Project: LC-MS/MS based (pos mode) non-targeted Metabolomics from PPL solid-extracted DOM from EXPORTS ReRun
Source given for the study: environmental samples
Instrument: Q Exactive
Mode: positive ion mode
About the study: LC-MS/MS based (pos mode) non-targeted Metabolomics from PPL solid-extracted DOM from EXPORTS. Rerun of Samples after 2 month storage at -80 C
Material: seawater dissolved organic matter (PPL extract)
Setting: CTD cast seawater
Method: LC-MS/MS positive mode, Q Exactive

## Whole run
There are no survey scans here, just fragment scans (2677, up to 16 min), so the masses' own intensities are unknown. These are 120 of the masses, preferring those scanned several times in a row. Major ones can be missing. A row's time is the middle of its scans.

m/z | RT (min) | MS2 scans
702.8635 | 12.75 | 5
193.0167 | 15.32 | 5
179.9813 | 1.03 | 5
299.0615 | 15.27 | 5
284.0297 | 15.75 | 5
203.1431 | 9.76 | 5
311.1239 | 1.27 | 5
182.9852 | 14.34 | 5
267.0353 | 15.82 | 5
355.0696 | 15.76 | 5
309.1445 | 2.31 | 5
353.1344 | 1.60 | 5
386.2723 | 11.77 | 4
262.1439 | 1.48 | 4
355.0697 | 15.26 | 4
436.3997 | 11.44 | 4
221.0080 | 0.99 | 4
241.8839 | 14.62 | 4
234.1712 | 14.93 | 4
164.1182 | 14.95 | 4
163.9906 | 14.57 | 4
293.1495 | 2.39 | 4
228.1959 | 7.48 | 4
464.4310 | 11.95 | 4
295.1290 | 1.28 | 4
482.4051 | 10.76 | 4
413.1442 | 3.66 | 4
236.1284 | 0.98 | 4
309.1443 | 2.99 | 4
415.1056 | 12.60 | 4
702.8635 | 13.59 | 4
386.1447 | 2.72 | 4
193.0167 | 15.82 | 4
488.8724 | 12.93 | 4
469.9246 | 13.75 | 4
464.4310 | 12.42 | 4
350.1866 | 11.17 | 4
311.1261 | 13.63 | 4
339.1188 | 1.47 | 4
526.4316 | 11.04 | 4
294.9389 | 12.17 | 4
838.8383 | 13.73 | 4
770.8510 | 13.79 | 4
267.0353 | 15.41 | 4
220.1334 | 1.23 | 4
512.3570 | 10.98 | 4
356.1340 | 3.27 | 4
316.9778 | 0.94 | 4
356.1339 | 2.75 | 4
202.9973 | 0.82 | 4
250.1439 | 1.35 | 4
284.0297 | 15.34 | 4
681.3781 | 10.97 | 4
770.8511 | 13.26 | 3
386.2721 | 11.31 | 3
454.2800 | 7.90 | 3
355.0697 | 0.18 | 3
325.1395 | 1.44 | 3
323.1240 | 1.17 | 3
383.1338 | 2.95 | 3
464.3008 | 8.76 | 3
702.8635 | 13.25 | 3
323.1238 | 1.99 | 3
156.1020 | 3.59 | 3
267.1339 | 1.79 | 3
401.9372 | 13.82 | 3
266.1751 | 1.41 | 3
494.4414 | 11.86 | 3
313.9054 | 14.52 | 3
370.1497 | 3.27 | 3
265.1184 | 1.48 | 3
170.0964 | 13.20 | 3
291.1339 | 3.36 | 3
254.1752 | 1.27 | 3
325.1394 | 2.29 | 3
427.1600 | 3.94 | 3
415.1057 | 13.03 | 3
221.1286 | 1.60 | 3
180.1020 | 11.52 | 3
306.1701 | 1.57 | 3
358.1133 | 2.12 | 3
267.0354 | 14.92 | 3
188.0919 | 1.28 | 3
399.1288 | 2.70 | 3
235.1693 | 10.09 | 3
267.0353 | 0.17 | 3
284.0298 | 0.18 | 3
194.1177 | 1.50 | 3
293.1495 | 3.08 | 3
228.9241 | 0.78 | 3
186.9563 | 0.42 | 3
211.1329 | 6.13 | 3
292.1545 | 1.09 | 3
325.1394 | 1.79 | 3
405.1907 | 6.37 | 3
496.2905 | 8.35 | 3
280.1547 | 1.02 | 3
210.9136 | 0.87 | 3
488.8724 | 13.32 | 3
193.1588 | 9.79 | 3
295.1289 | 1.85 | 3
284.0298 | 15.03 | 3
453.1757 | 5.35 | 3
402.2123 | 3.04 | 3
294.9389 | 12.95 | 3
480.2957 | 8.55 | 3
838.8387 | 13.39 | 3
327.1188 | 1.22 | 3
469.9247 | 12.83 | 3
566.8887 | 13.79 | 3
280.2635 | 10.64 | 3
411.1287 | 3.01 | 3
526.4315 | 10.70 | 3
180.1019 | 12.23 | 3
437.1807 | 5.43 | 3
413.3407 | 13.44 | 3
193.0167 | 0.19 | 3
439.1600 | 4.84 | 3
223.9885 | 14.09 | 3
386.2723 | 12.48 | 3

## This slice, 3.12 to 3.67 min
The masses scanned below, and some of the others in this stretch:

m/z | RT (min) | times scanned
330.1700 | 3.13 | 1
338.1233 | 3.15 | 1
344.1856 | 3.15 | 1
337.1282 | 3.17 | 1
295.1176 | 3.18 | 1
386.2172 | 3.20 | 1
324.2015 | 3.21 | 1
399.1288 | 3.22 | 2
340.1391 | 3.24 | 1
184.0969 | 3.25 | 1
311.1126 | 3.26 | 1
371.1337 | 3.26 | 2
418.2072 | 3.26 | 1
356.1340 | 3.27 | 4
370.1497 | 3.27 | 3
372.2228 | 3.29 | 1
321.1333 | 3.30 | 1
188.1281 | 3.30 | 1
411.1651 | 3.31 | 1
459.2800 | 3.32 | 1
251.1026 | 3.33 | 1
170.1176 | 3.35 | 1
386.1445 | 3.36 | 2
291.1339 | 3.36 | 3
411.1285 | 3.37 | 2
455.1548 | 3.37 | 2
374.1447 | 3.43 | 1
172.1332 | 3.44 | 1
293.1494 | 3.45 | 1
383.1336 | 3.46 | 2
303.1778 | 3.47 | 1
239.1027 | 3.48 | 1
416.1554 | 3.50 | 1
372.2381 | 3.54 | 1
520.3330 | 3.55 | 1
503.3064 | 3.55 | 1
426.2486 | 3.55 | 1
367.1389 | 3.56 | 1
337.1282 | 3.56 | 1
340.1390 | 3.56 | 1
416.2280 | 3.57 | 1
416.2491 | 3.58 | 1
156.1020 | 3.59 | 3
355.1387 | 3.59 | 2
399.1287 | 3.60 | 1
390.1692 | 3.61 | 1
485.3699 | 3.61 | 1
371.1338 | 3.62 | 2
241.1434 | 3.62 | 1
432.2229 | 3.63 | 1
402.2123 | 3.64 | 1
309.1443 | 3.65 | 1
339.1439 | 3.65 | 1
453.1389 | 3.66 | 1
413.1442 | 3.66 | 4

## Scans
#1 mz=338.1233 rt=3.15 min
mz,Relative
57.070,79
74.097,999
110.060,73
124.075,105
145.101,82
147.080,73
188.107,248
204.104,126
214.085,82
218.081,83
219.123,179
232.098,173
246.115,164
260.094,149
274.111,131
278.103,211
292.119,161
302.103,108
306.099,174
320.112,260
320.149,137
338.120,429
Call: Ion C16H20NO7+, likely [M+H]+ of C16H19NO7; structure open. (p = 0.84).
Annotated peaks: 338.120 precursor | 306.099 C15H16NO6+ | 302.103 C16H16NO5+ | 292.119 C15H18NO5+ | 278.103 C14H16NO5+ | 260.094 C14H14NO4+ | 232.098 C13H14NO3+ | 218.081 C12H12NO3+ | 204.104 C12H14NO2+ | 147.080 C10H11O+ | 145.101 C11H13+ | 124.075 C7H10NO+ | 110.060 C6H8NO+ | 74.097 C4H12N+ | 57.070 C4H9+

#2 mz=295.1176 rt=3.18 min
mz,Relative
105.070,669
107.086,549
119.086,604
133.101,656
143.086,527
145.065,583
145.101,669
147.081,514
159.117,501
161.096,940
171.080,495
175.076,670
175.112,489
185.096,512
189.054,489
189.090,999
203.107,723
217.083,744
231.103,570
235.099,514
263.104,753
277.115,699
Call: Ion C15H19O6+, likely [M+H]+ of C15H18O6; structure open. (p = 0.95).
Annotated peaks: 231.103 C14H15O3+ | 203.107 C13H15O2+ | 185.096 C13H13O+ | 175.112 C12H15O+ | 175.076 C11H11O2+ | 171.080 C12H11O+ | 161.096 C11H13O+ | 159.117 C12H15+ | 147.081 C10H11O+ | 145.101 C11H13+ | 145.065 C10H9O+ | 143.086 C11H11+ | 133.101 C10H13+ | 119.086 C9H11+ | 107.086 C8H11+ | 105.070 C8H9+

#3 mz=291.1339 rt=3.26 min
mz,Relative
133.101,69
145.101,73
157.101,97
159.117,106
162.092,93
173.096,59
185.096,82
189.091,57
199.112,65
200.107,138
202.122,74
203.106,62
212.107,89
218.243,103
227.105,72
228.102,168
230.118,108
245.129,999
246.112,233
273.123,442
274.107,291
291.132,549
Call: Neutral losses: NH3 to 274.107, H2O to 273.123, CH3NO to 246.112, CH2O2 to 245.129. Formula candidates: C15H19N2O4+ 0.92. If right, neutral C15H18N2O4, [M+H]+. Assuming C15H19N2O4+: assigned product ions: 274.107 C15H16NO4+, 273.123 C15H17N2O3+, 246.112 C14H16NO3+, 245.129 C14H17N2O2+, 230.118 C14H16NO2+, 228.102 C14H14NO2+, 212.107 C14H14NO+, 203.106 C13H15O2+, 202.122 C13H16NO+, 199.112 C14H15O+, 189.091 C12H13O2+, 185.096 C13H13O+, 173.096 C12H13O+, 162.092 C10H12NO+, 159.117 C12H15+, 157.101 C12H13+, 145.101 C11H13+, 133.101 C10H13+. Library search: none.

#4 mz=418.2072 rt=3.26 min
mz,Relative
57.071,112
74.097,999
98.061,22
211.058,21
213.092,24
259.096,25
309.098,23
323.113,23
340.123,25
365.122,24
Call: Best ion formula, uncertain: C19H32NO9+. Another ion of the same compound would help confirm this. (p = 0.80).
Annotated peaks: 74.097 C4H12N+ | 57.071 C4H9+

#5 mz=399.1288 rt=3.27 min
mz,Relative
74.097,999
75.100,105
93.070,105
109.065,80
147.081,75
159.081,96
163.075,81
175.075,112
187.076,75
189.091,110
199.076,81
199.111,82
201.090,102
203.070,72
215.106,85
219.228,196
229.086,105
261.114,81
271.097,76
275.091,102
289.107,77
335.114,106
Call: Ion C18H23O10+, likely [M+H]+ of C18H22O10; structure open. Some main peaks are unassigned, so the spectrum may be mixed.

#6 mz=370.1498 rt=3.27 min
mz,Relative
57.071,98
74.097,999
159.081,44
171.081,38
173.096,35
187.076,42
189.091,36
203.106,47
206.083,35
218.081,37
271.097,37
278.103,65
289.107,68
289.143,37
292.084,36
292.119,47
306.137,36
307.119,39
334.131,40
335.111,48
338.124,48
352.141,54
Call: Best ion formula, uncertain: C17H24NO8+. (p = 0.81).
Annotated peaks: 352.141 C17H22NO7+ | 338.124 C16H20NO7+ | 292.119 C15H18NO5+ | 278.103 C14H16NO5+ | 187.076 C12H11O2+ | 159.081 C11H11O+ | 74.097 C4H12N+ | 57.071 C4H9+

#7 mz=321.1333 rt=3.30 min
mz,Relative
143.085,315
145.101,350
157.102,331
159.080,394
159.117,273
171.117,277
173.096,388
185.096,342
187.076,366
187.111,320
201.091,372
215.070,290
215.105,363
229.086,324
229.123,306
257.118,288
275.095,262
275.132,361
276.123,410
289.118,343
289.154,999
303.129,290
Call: Neutral losses: CH2O2 + H2O to 257.118, C6H10O5 to 159.080, C6H8O6 to 145.101. Small ions: 171.117 C13H15+, 157.102 C12H13+, 145.101 C11H13+. Formula: undetermined. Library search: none.

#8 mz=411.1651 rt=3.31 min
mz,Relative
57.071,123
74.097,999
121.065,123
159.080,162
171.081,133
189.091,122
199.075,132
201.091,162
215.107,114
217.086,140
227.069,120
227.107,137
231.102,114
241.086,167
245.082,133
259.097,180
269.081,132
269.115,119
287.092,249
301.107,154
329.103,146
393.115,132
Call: Best ion formula, uncertain: C20H27O9+. (p = 0.86).
Annotated peaks: 329.103 C18H17O6+ | 259.097 C15H15O4+ | 245.082 C14H13O4+ | 231.102 C14H15O3+ | 227.107 C15H15O2+ | 217.086 C13H13O3+ | 215.107 C14H15O2+ | 201.091 C13H13O2+ | 199.075 C13H11O2+ | 189.091 C12H13O2+ | 171.081 C12H11O+ | 159.080 C11H11O+ | 121.065 C8H9O+ | 57.071 C4H9+

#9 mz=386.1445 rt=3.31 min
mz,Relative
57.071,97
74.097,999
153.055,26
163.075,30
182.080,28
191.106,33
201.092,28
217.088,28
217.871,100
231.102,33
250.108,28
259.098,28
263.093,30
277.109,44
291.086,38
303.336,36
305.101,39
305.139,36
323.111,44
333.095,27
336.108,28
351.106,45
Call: Best ion formula, uncertain: C17H24NO9+. This scan alone may not settle the call. (p = 0.79).
Annotated peaks: 277.109 C15H17O5+ | 57.071 C4H9+

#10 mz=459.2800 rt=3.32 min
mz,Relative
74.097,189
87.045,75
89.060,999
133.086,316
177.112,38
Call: Likely decaethylene glycol, OCCOCCOCCOCCOCCOCCOCCOCCOCCOCCO (C20H42O11, [M+H]+). (p = 0.90). Likely class: Organooxygen compounds.
Annotated peaks: 133.086 C6H13O3+ from *CCOCCOCCO | 89.060 C4H9O2+ from *CCOCCO | 87.045 C4H7O2+
Candidates for C20H42O11 [M+H]+, with the chance of each: 0.90 decaethylene glycol, OCCOCCOCCOCCOCCOCCOCCOCCOCCOCCO | 0.10 other

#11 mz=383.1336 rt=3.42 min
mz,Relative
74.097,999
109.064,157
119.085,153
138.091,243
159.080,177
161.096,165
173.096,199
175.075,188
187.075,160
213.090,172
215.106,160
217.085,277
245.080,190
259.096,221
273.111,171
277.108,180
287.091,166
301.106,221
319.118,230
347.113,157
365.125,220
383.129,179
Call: The ion is C18H23O9+. Another ion of the same compound would help confirm this.

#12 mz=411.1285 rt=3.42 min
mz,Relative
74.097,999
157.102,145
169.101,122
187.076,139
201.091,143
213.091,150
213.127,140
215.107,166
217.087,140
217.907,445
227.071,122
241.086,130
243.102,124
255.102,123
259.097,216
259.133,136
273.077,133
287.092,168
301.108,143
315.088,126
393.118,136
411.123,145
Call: Best ion formula, uncertain: C19H23O10+. (p = 0.66).
Annotated peaks: 315.088 C17H15O6+ | 301.108 C17H17O5+ | 287.092 C16H15O5+ | 273.077 C15H13O5+ | 259.133 C16H19O3+ | 259.097 C15H15O4+ | 255.102 C16H15O3+ | 243.102 C15H15O3+ | 241.086 C15H13O3+ | 227.071 C14H11O3+ | 217.087 C13H13O3+ | 215.107 C14H15O2+ | 213.127 C15H17O+ | 213.091 C14H13O2+ | 201.091 C13H13O2+ | 187.076 C12H11O2+ | 169.101 C13H13+ | 157.102 C12H13+

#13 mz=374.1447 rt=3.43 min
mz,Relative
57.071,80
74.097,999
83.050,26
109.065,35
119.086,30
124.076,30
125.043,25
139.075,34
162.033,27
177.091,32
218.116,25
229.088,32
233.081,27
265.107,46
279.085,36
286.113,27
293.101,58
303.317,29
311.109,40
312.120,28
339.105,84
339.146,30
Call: Best ion formula, uncertain: C16H24NO9+. Another ion of the same compound would help confirm this. (p = 0.86).
Annotated peaks: 265.107 C14H17O5+ | 74.097 C4H12N+ | 57.071 C4H9+

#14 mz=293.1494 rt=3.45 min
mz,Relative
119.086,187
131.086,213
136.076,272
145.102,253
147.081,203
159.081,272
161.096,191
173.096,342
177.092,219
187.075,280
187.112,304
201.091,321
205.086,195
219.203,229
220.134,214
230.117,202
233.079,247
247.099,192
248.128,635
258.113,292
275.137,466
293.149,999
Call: The ion is C15H21N2O4+. This scan alone may not settle the call. (p = 0.93).
Annotated peaks: 293.149 precursor | 258.113 C15H16NO3+ | 220.134 C13H18NO2+ | 205.086 C12H13O3+ | 201.091 C13H13O2+ | 187.112 C13H15O+ | 187.075 C12H11O2+ | 177.092 C11H13O2+ | 173.096 C12H13O+ | 161.096 C11H13O+ | 159.081 C11H11O+ | 147.081 C10H11O+ | 145.102 C11H13+ | 136.076 C8H10NO+ | 131.086 C10H11+ | 119.086 C9H11+
Candidates for C15H20N2O4 [M+H]+, with the chance of each: 0.21 Bripiodionen, CC(C)C1OC(=C2C(=O)C(CC(N)=O)N=C2O)C=CC1C | 0.16 Epiderstatin, CC1CC(C)C(O)=NC1=CC(=O)CC1CC(=O)N=C(O)C1 | 0.03 CC1CC(C)C(O)=C(C(=N)CC2CC(=O)NC(=O)C2)C1=O | 0.60 other

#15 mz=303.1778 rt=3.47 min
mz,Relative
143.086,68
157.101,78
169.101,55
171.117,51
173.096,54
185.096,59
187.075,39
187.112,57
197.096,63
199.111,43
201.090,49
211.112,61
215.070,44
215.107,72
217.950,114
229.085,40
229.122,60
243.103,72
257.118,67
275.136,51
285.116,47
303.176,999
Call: Reads as calcium adduct ion (CaC13H31N2OS+). (p = 0.52)

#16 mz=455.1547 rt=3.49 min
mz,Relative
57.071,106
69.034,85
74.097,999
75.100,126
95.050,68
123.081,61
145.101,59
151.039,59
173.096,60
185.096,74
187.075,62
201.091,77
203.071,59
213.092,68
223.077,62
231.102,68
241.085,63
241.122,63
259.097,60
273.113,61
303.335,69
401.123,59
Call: Best ion formula, uncertain: C21H27O11+. Some main peaks are unassigned, so the spectrum may be mixed.

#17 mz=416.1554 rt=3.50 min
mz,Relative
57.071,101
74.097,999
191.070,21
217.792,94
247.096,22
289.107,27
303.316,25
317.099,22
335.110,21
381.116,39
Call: Best ion formula, uncertain: C18H26NO10+. This scan alone may not settle the call. (p = 0.87).
Annotated peaks: 57.071 C4H9+

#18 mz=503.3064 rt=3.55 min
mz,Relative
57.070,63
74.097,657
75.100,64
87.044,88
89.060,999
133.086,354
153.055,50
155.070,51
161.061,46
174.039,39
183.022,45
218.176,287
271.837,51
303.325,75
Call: Tentatively undecaethylene glycol, OCCOCCOCCOCCOCCOCCOCCOCCOCCOCCOCCO (C22H46O12, [M+H]+). Another ion of the same compound would help confirm this. (p = 0.57).
Annotated peaks: 161.061 C10H9O2+ | 155.070 C8H11O3+ | 153.055 C8H9O3+ | 133.086 C6H13O3+ | 89.060 C4H9O2+ | 87.044 C4H7O2+ | 57.070 C4H9+

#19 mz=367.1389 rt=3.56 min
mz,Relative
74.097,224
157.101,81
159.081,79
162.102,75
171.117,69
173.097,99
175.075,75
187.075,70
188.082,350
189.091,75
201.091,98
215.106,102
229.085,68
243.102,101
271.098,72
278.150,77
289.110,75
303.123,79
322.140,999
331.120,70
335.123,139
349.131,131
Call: Ion C18H23O8+, likely [M+H]+ of C18H22O8; structure open.

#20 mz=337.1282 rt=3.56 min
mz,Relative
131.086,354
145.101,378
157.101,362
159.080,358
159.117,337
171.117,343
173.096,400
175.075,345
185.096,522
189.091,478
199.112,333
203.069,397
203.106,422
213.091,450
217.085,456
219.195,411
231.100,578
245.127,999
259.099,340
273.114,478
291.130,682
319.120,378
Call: Neutral losses: CH2O2 + H2O to 273.114, C6H10O5 to 175.075. Small ions: 171.117 C13H15+, 131.086 C10H11+. Formula: undetermined. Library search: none.

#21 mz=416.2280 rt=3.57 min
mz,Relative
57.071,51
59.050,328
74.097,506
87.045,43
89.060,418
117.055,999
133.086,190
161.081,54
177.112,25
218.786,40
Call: Best ion formula, uncertain: C20H34NO8+. (p = 0.64).
Annotated peaks: 161.081 C7H13O4+ | 133.086 C6H13O3+ | 117.055 C5H9O3+ | 89.060 C4H9O2+ | 87.045 C4H7O2+ | 59.050 C3H7O+ | 57.071 C4H9+

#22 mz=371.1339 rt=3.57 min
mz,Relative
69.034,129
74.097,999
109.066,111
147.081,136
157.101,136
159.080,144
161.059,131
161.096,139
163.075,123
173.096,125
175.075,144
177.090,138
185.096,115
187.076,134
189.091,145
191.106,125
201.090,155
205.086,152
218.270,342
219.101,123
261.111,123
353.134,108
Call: Best ion formula, uncertain: C17H23O9+. (p = 0.63).
Annotated peaks: 219.101 C13H15O3+ | 205.086 C12H13O3+ | 191.106 C12H15O2+ | 189.091 C12H13O2+ | 187.076 C12H11O2+ | 185.096 C13H13O+ | 175.075 C11H11O2+ | 173.096 C12H13O+ | 163.075 C10H11O2+ | 161.096 C11H13O+ | 159.080 C11H11O+ | 157.101 C12H13+ | 147.081 C10H11O+ | 109.066 C7H9O+ | 69.034 C4H5O+

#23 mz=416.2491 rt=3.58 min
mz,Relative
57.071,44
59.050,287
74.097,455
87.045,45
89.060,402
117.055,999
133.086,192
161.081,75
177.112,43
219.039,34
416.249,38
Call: The ion is C17H38NO10+. (p = 0.93). Likely class: Carboxylic acids and derivatives.
Annotated peaks: 416.249 precursor | 177.112 C8H17O4+ | 161.081 C7H13O4+ | 133.086 C6H13O3+ | 117.055 C5H9O3+ | 89.060 C4H9O2+ | 87.045 C4H7O2+ | 59.050 C3H7O+ | 57.071 C4H9+

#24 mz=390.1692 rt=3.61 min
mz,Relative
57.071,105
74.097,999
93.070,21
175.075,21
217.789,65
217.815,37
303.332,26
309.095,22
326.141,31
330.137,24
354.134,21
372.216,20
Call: Best ion formula, uncertain: C19H25ClN5O2+. (p = 0.61). Likely class: Benzene and substituted derivatives.
Annotated peaks: 74.097 C4H12N+ | 57.071 C4H9+

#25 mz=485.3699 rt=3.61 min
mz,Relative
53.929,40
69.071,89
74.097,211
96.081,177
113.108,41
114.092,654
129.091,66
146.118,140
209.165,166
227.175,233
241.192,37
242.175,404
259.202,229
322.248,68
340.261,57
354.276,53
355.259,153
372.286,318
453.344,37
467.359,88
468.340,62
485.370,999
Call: Ion C25H49N4O5+, likely [M+H]+ of C25H48N4O5; structure open. (p = 0.98). Likely class: Carboxylic acids and derivatives.
Annotated peaks: 485.370 precursor | 467.359 C25H47N4O4+ | 453.344 C24H45N4O4+ | 372.286 C19H38N3O4+ | 355.259 C19H35N2O4+ | 354.276 C19H36N3O3+ | 340.261 C18H34N3O3+ | 259.202 C13H27N2O3+ | 242.175 C13H24NO3+ | 241.192 C13H25N2O2+ | 227.175 C12H23N2O2+ | 209.165 C12H21N2O+ | 146.118 C7H16NO2+ | 129.091 C7H13O2+ | 114.092 C6H12NO+ | 113.108 C6H13N2+ | 96.081 C6H10N+ | 74.097 C4H12N+ | 69.071 C5H9+
Candidates for C25H48N4O5 [M+H]+, with the chance of each: 0.21 COC(=O)CCCCCNC(=O)CCCCCNC(=O)CCCCCNC(=O)CCCCCN (in silico) | 0.79 other

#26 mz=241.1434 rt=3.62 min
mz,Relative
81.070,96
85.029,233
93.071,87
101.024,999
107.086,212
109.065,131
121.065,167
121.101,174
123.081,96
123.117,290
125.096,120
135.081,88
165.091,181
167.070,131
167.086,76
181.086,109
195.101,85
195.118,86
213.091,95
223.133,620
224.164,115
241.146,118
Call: Ion C13H21O4+, likely [M+H]+ of C13H20O4; structure open. (p = 0.93).
Annotated peaks: 241.146 precursor | 223.133 C13H19O3+ | 195.101 C11H15O3+ | 181.086 C10H13O3+ | 167.070 C9H11O3+ | 165.091 C10H13O2+ | 135.081 C9H11O+ | 125.096 C8H13O+ | 123.117 C9H15+ | 123.081 C8H11O+ | 121.101 C9H13+ | 121.065 C8H9O+ | 109.065 C7H9O+ | 107.086 C8H11+ | 101.024 C4H5O3+ | 93.071 C7H9+ | 85.029 C4H5O2+ | 81.070 C6H9+

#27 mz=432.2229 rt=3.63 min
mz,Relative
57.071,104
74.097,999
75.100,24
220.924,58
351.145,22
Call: Small ions: 74.097 C4H12N+, 57.071 C4H9+. Formula candidates: C20H34NO9+ 0.62. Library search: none.

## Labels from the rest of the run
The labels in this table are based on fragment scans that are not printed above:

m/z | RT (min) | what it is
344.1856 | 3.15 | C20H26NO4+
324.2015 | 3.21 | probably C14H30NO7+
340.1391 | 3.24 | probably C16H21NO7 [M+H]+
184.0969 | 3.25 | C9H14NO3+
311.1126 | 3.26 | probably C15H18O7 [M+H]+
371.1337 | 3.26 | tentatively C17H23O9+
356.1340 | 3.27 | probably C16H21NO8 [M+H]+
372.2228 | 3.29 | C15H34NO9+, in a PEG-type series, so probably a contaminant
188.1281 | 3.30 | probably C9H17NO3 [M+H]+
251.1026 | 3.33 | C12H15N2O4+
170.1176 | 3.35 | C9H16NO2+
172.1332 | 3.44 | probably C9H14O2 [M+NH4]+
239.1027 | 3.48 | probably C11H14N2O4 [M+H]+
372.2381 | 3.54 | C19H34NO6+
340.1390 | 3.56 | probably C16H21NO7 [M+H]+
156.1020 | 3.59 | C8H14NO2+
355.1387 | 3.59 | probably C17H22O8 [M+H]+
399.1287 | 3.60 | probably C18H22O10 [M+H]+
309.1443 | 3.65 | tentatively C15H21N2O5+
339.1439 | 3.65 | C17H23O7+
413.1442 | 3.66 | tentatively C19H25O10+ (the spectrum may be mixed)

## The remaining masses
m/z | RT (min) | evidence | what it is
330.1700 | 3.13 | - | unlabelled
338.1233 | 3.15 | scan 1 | probably C16H19NO7 [M+H]+
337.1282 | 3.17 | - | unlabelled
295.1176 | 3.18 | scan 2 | probably C15H18O6 [M+H]+
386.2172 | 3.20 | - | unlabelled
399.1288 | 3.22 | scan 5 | probably C18H22O10 [M+H]+ (the spectrum may be mixed)
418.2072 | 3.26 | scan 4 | tentatively C19H32NO9+
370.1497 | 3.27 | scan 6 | tentatively C17H24NO8+
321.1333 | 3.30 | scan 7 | unlabelled
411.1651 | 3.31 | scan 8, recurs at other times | tentatively C20H27O9+ (perhaps background, or a peak's tail)
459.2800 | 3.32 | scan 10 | likely decaethylene glycol, C20H42O11 [M+H]+, usually a lab contaminant
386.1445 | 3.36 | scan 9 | tentatively C17H24NO9+
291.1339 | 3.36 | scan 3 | unlabelled
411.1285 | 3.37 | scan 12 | tentatively C19H23O10+
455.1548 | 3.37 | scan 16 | tentatively C21H27O11+ (the spectrum may be mixed)
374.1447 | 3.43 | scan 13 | tentatively C16H24NO9+
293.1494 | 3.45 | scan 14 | probably C15H21N2O4+
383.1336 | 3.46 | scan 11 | probably C18H23O9+
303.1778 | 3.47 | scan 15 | probably a calcium adduct ion
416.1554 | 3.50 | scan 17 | tentatively C18H26NO10+
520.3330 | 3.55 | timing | probably [M+NH4]+ of the molecule that gives 503.3064 (tentatively undecaethylene glycol), usually a lab contaminant
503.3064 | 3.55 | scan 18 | tentatively undecaethylene glycol, C22H46O12 [M+H]+, usually a lab contaminant
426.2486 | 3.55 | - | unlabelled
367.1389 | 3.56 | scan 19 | probably C18H22O8 [M+H]+
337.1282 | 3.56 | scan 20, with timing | probably [M+H-H2O]+ of the molecule that gives 355.1387 (C17H22O8)
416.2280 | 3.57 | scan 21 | tentatively C20H34NO8+
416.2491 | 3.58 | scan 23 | C17H38NO10+, in a PEG-type series, so probably a contaminant
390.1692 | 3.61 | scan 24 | tentatively C19H25ClN5O2+
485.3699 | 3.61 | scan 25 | probably C25H48N4O5 [M+H]+
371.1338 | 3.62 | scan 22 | tentatively C17H23O9+
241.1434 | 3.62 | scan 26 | probably C13H20O4 [M+H]+
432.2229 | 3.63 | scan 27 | unlabelled
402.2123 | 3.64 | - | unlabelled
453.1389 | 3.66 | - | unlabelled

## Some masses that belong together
- At 3.55 min, 2 masses probably come from one molecule, tentatively undecaethylene glycol (C22H46O12), usually a lab contaminant: 503.3064 [M+H]+ and 520.3330 [M+NH4]+.
- At 3.59 min, 2 masses probably come from one molecule, C17H22O8: 355.1387 [M+H]+ and 337.1282 [M+H-H2O]+.